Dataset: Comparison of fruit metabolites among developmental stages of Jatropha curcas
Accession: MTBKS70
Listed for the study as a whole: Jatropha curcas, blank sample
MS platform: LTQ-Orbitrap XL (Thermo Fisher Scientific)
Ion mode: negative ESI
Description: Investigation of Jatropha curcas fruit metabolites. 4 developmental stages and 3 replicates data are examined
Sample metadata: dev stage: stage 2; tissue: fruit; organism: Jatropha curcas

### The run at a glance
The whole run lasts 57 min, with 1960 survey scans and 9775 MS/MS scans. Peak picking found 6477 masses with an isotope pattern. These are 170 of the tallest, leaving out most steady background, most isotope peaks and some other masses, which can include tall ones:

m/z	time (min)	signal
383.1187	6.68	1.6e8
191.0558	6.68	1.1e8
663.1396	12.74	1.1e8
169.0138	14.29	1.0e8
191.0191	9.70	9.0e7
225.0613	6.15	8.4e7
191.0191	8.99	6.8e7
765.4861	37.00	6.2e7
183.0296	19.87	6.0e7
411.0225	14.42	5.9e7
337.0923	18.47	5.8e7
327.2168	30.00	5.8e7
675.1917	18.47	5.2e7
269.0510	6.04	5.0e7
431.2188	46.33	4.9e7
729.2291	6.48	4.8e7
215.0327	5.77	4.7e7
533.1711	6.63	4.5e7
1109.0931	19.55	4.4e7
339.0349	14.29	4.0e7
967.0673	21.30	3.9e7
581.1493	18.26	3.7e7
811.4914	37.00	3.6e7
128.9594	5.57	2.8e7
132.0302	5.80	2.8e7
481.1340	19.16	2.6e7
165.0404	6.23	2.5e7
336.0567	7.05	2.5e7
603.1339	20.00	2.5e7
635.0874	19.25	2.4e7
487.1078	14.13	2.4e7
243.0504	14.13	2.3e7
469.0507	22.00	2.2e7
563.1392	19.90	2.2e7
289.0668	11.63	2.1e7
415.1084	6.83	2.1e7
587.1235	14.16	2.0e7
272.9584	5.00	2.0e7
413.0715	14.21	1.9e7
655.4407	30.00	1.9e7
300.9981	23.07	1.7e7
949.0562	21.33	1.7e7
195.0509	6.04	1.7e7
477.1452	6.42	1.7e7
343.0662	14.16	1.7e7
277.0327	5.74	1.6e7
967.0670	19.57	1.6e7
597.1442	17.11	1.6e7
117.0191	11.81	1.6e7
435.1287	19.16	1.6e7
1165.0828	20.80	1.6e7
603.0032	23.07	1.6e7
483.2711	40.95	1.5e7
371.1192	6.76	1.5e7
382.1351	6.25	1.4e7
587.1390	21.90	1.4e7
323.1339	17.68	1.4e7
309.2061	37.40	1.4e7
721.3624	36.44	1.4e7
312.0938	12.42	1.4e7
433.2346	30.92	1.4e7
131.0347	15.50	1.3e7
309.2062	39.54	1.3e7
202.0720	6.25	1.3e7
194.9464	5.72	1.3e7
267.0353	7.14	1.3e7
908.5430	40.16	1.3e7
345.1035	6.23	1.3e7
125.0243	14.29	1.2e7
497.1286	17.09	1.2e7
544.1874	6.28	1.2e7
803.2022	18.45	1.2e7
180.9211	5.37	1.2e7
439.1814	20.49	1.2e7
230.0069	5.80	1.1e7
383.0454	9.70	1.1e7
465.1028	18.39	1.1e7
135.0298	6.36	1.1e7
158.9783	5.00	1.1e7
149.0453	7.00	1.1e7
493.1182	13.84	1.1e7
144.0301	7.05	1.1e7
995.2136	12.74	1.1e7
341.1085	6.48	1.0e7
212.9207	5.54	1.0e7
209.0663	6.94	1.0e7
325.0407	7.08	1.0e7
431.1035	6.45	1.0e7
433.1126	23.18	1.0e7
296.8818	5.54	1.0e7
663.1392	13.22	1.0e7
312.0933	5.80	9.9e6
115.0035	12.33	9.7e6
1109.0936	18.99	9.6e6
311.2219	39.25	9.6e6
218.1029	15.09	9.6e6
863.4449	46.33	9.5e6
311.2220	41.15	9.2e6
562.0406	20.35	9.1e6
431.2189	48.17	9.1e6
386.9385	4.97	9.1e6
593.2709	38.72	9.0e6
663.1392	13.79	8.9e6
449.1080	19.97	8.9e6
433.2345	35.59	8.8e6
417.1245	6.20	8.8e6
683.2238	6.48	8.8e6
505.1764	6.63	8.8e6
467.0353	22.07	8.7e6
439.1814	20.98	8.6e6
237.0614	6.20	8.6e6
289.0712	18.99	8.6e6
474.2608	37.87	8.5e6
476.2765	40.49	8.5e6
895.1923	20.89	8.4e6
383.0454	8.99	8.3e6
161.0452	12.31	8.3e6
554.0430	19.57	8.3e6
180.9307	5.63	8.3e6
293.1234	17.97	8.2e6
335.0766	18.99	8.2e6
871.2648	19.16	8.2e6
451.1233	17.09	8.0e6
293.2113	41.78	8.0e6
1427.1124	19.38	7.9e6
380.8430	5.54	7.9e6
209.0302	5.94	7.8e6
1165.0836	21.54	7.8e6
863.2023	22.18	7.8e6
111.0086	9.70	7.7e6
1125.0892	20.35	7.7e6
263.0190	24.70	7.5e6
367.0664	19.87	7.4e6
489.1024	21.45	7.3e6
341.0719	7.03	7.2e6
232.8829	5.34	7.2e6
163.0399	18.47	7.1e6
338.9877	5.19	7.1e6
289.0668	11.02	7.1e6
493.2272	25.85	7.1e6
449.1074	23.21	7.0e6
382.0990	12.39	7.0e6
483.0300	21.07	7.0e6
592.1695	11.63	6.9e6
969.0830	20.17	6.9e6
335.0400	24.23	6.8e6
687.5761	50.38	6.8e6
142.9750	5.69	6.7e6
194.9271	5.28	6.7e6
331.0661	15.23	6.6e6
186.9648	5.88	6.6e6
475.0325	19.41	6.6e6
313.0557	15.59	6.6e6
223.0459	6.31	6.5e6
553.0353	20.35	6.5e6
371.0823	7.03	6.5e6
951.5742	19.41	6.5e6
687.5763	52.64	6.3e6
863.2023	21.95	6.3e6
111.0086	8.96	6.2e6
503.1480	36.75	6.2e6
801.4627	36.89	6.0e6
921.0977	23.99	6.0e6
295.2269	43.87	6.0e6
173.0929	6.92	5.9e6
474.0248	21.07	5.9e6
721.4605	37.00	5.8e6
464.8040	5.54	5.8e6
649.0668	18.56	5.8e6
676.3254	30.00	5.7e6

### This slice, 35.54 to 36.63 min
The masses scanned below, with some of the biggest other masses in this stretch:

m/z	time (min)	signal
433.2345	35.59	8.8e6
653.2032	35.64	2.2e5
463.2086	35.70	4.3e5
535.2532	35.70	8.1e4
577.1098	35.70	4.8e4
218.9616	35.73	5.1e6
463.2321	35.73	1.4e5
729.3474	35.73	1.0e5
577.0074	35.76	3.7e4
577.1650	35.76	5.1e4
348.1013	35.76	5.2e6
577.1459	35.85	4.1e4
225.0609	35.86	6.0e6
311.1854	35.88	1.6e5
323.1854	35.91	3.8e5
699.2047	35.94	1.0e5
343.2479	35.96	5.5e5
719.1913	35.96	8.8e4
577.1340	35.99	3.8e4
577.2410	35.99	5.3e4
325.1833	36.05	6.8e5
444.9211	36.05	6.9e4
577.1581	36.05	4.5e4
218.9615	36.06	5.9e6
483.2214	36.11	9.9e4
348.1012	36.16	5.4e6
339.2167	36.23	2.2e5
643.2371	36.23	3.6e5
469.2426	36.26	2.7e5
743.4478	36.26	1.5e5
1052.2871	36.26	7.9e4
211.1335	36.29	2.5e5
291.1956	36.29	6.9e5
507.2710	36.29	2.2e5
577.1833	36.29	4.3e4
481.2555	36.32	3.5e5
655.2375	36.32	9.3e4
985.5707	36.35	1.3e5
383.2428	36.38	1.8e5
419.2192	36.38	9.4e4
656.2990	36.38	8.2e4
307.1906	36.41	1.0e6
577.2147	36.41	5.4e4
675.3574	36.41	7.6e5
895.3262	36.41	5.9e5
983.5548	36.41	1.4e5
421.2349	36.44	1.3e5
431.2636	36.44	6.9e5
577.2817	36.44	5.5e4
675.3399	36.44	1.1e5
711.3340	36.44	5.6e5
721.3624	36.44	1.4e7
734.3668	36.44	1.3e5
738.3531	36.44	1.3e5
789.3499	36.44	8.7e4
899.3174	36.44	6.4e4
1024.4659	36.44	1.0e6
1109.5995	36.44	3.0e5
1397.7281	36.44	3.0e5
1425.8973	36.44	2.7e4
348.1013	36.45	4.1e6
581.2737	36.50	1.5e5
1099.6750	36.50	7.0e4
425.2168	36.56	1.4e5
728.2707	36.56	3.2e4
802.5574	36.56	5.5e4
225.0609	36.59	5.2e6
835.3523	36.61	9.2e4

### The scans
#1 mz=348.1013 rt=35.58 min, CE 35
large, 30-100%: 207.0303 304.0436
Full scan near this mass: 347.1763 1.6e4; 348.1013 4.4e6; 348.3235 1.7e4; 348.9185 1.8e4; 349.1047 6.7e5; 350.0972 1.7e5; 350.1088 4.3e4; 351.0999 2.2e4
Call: [M-H]- of C16H19N3O4S; a weak lead is Ampicillin, CC1(C)SC2C(NC(=O)C(N)c3ccccc3)C(=O)N2C1C(=O)O or something close to it. This scan alone may not settle the call.

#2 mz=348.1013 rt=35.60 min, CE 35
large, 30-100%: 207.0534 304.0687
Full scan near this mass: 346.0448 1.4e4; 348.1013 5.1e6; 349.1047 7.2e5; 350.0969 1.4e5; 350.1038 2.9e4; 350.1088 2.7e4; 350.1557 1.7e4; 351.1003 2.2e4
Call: [M-H]- of C16H19N3O4S; a weak lead is Ampicillin, CC1(C)SC2C(NC(=O)C(N)c3ccccc3)C(=O)N2C1C(=O)O or something close to it. This scan alone may not settle the call.

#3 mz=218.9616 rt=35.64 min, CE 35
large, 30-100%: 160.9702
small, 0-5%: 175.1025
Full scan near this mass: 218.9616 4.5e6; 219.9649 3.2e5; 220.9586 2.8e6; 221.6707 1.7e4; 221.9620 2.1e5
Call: The ion is C8H5Cl2O3-. This scan alone may not settle the call. Much of the strong signal is not assigned to this ion.

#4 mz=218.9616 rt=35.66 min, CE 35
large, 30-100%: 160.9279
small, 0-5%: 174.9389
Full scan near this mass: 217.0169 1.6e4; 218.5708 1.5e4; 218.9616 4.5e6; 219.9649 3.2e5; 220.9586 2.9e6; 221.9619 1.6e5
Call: The ion is C8H5Cl2O3-. This scan alone may not settle the call. Much of the strong signal is not assigned to this ion.

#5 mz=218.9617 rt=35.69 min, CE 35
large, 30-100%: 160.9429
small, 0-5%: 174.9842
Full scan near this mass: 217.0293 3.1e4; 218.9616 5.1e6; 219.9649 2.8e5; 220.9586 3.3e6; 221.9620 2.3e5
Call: The ion is C8H5Cl2O3-. This scan alone may not settle the call. Much of the strong signal is not assigned to this ion.

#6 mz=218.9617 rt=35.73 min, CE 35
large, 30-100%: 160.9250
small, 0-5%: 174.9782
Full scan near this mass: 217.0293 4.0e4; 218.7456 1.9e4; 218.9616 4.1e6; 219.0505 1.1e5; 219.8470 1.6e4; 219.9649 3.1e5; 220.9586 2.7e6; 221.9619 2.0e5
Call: The ion is C8H5Cl2O3-. This scan alone may not settle the call. Much of the strong signal is not assigned to this ion.

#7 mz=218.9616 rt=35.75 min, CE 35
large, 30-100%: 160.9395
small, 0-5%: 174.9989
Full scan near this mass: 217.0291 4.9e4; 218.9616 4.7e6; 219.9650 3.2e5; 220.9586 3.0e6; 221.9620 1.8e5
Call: Tentative composition C8H5Cl2O3-. This scan alone may not settle the call. Much of the strong signal is not assigned to this ion.

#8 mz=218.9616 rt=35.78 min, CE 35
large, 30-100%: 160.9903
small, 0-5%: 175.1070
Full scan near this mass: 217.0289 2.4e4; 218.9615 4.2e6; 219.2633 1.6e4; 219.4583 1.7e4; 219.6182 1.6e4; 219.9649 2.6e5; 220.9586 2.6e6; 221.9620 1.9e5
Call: The ion is C8H5Cl2O3-. This scan alone may not settle the call. Much of the strong signal is not assigned to this ion.

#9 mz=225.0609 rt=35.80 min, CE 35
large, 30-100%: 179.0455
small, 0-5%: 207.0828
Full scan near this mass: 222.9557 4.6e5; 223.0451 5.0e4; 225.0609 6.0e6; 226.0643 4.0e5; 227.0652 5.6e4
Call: Tentative composition C7H13O8-. This scan alone may not settle the call. Much of the strong signal is not assigned to this ion.

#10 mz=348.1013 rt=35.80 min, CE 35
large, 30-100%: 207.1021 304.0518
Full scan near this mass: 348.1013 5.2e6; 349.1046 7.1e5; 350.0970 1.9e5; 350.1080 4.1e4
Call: [M-H]- of C16H19N3O4S; a weak lead is Ampicillin, CC1(C)SC2C(NC(=O)C(N)c3ccccc3)C(=O)N2C1C(=O)O or something close to it. This scan alone may not settle the call.
Peaks:
- 207.1021: C12H15O3-

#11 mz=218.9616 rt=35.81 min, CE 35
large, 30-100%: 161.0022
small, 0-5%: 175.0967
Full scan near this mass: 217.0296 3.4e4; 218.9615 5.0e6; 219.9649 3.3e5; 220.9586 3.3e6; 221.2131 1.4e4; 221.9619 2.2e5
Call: Tentative composition C8H5Cl2O3-. Much of the strong signal is not assigned to this ion.

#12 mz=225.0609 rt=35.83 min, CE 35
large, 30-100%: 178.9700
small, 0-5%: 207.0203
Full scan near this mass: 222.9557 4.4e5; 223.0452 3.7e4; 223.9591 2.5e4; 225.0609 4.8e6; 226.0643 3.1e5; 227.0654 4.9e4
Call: Tentative composition C7H13O8-. This scan alone may not settle the call. Much of the strong signal is not assigned to this ion.

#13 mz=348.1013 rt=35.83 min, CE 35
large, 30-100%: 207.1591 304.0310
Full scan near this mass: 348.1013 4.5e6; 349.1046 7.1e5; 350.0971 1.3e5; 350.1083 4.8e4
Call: Tentative composition C16H18N3O4S-. This scan alone may not settle the call. Much of the strong signal is not assigned to this ion.

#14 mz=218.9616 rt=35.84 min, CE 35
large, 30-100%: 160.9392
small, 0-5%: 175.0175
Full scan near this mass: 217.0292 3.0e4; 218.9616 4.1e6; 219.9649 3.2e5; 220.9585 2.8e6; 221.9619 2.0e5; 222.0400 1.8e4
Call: Tentative composition C8H5Cl2O3-. Much of the strong signal is not assigned to this ion.

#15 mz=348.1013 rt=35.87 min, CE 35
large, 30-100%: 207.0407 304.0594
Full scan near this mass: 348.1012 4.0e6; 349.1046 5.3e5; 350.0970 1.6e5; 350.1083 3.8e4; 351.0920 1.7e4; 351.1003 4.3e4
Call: [M-H]- of C16H19N3O4S; a weak lead is Ampicillin, CC1(C)SC2C(NC(=O)C(N)c3ccccc3)C(=O)N2C1C(=O)O or something close to it. This scan alone may not settle the call.
Peaks:
- 207.0407: C9H7N2O4-

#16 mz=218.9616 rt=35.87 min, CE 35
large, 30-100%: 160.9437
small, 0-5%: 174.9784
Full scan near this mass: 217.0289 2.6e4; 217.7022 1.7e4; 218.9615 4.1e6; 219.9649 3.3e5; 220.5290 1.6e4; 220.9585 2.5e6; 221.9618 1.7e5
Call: Tentative composition C8H5Cl2O3-. This scan alone may not settle the call. Much of the strong signal is not assigned to this ion.

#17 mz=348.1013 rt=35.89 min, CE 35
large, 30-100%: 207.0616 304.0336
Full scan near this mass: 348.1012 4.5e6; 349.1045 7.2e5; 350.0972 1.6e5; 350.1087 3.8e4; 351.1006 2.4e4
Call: [M-H]- of C16H19N3O4S; a weak lead is Ampicillin, CC1(C)SC2C(NC(=O)C(N)c3ccccc3)C(=O)N2C1C(=O)O or something close to it. This scan alone may not settle the call.
Peaks:
- 207.0616: C10H11N2OS-

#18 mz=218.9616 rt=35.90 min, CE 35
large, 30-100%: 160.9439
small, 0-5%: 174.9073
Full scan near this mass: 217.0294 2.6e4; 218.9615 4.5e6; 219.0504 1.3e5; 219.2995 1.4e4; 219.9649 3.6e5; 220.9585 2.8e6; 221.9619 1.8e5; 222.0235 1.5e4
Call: Tentative composition C8H5Cl2O3-. This scan alone may not settle the call. Much of the strong signal is not assigned to this ion.

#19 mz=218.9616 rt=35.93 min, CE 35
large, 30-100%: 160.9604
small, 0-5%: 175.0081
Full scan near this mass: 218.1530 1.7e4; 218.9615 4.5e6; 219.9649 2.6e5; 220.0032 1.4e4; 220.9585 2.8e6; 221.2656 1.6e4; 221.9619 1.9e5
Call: Tentatively 2,4-Dichlorophenoxyacetic acid, O=C(O)COc1ccc(Cl)cc1Cl (C8H6Cl2O3, [M-H]-). Much of the strong signal is not assigned to this ion.

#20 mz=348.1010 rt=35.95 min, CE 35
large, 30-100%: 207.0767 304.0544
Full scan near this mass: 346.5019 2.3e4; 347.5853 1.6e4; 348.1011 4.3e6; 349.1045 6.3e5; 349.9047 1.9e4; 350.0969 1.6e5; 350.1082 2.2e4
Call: [M-H]- of C16H19N3O4S; a weak lead is Ampicillin, CC1(C)SC2C(NC(=O)C(N)c3ccccc3)C(=O)N2C1C(=O)O or something close to it. This scan alone may not settle the call.
Peaks:
- 207.0767: C10H11N2O3-

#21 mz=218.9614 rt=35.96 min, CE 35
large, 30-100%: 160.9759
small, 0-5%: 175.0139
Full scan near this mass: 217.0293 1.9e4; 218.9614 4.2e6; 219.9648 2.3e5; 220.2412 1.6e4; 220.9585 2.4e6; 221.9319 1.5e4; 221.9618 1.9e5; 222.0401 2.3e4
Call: Tentative composition C8H5Cl2O3-. This scan alone may not settle the call. Much of the strong signal is not assigned to this ion.

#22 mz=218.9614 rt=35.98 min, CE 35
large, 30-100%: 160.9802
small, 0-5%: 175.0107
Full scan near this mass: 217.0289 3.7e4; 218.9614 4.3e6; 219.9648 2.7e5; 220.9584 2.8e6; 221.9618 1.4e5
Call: Tentative composition C8H5Cl2O3-. This scan alone may not settle the call. Much of the strong signal is not assigned to this ion.

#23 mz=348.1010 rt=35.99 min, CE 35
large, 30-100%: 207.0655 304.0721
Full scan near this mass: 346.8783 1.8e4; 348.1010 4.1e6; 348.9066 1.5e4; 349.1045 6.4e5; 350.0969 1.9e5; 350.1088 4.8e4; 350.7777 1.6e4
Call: [M-H]- of C16H19N3O4S; a weak lead is Ampicillin, CC1(C)SC2C(NC(=O)C(N)c3ccccc3)C(=O)N2C1C(=O)O or something close to it. This scan alone may not settle the call.
Peaks:
- 207.0655: C11H11O4-

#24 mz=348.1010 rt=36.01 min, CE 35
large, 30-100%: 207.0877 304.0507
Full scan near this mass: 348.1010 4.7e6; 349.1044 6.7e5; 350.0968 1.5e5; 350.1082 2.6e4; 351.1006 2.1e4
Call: Tentative composition C16H18N3O4S-. This scan alone may not settle the call. Much of the strong signal is not assigned to this ion.

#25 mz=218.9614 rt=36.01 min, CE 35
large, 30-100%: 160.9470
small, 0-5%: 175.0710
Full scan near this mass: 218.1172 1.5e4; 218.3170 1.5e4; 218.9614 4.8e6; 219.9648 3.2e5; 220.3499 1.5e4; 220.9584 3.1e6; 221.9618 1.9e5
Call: Tentative composition C8H5Cl2O3-. This scan alone may not settle the call. Much of the strong signal is not assigned to this ion.

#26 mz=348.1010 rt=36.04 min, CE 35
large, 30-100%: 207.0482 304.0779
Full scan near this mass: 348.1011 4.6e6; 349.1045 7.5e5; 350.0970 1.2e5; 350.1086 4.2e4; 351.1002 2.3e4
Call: [M-H]- of C16H19N3O4S; a weak lead is Ampicillin, CC1(C)SC2C(NC(=O)C(N)c3ccccc3)C(=O)N2C1C(=O)O or something close to it. This scan alone may not settle the call.
Peaks:
- 304.0779: C14H14N3O3S- (C2H4O lost)
- 207.0482: C11H11O2S-

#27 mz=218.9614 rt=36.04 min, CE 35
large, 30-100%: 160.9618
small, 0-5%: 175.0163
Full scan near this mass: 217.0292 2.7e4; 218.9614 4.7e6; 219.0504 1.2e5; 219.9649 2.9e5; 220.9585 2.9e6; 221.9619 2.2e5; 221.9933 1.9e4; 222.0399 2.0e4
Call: The ion is C8H5Cl2O3-. This scan alone may not settle the call. Much of the strong signal is not assigned to this ion.

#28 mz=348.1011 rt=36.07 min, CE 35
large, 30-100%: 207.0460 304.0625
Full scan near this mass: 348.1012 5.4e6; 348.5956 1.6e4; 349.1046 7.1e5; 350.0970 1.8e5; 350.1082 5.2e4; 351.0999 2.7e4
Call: [M-H]- of C16H19N3O4S; a weak lead is Ampicillin, CC1(C)SC2C(NC(=O)C(N)c3ccccc3)C(=O)N2C1C(=O)O or something close to it. This scan alone may not settle the call.
Peaks:
- 304.0625: C15H14NO4S- (CH4N2 lost)

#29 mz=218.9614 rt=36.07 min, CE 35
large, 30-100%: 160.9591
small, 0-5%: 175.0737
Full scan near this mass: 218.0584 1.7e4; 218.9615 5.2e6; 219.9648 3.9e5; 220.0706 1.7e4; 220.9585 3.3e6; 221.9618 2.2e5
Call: Tentatively 2,4-Dichlorophenoxyacetic acid, O=C(O)COc1ccc(Cl)cc1Cl (C8H6Cl2O3, [M-H]-). Much of the strong signal is not assigned to this ion.

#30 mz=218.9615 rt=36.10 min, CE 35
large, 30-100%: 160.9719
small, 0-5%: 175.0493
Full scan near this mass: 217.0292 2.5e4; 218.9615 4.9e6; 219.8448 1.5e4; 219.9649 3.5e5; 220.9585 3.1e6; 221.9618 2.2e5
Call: Tentative composition C8H5Cl2O3-. Much of the strong signal is not assigned to this ion.

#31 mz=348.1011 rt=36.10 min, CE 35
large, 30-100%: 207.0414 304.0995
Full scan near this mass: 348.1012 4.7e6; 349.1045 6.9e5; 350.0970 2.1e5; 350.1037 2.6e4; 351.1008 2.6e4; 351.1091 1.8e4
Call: [M-H]- of C16H19N3O4S; a weak lead is Ampicillin, CC1(C)SC2C(NC(=O)C(N)c3ccccc3)C(=O)N2C1C(=O)O or something close to it. This scan alone may not settle the call.
Peaks:
- 207.0414: C9H7N2O4-

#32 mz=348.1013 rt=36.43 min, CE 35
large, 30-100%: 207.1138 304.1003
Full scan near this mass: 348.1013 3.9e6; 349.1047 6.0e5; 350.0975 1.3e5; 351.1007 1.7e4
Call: [M-H]- of C16H19N3O4S; a weak lead is Ampicillin, CC1(C)SC2C(NC(=O)C(N)c3ccccc3)C(=O)N2C1C(=O)O or something close to it. This scan alone may not settle the call.
Peaks:
- 207.1138: C11H15N2O2-

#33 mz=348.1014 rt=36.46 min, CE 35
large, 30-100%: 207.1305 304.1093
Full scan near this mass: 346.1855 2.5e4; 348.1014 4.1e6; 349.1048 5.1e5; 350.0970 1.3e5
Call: Tentative composition C16H18N3O4S-. This scan alone may not settle the call. Much of the strong signal is not assigned to this ion.

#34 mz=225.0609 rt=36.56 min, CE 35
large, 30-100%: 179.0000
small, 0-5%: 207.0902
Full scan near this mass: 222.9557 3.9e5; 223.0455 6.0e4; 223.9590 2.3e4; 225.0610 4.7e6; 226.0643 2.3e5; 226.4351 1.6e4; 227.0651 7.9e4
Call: Tentative composition C7H13O8-. Much of the strong signal is not assigned to this ion.

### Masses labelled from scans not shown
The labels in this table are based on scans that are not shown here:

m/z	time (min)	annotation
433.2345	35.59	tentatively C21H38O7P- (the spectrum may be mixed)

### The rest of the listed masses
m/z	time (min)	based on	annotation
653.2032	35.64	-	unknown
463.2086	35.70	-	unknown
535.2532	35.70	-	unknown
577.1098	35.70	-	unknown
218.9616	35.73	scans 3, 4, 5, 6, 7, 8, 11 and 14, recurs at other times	probably C8H5Cl2O3- (the spectrum may be mixed) (perhaps background, or a peak's tail)
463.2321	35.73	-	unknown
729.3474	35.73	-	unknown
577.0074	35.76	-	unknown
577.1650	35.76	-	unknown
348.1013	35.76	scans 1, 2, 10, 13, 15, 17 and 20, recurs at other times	tentatively Ampicillin or an isomer, C16H19N3O4S [M-H]- (perhaps background, or a peak's tail)
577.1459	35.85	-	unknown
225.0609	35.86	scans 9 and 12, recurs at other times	tentatively C7H13O8- (the spectrum may be mixed) (perhaps background, or a peak's tail)
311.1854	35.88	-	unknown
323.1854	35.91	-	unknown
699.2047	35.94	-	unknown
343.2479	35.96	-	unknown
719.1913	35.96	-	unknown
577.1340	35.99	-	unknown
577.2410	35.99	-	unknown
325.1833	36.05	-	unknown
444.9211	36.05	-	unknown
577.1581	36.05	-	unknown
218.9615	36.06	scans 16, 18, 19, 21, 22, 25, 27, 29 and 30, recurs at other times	tentatively 2,4-Dichlorophenoxyacetic acid, C8H6Cl2O3 [M-H]- (the spectrum may be mixed) (perhaps background, or a peak's tail)
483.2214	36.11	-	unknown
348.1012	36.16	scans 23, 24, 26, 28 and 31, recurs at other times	tentatively Ampicillin or an isomer, C16H19N3O4S [M-H]- (perhaps background, or a peak's tail)
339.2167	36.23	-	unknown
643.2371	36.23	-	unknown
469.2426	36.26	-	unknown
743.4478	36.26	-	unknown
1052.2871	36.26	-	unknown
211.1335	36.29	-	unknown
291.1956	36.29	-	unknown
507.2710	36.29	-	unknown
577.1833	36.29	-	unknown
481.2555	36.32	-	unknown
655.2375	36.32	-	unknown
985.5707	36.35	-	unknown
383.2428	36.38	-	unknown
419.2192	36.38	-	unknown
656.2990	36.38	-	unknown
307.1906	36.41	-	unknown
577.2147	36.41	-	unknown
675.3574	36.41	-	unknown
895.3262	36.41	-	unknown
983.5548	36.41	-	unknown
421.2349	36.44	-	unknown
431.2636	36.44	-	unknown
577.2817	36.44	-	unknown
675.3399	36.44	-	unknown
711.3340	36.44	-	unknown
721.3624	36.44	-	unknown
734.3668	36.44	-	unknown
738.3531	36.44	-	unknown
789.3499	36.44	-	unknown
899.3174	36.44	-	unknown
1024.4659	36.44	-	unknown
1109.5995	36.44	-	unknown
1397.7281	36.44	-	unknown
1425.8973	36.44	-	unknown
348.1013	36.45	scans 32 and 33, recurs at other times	tentatively Ampicillin or an isomer, C16H19N3O4S [M-H]- (perhaps background, or a peak's tail)
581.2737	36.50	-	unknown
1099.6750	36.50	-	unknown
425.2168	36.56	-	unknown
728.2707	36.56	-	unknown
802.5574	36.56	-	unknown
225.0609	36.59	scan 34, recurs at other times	tentatively C7H13O8- (the spectrum may be mixed) (perhaps background, or a peak's tail)
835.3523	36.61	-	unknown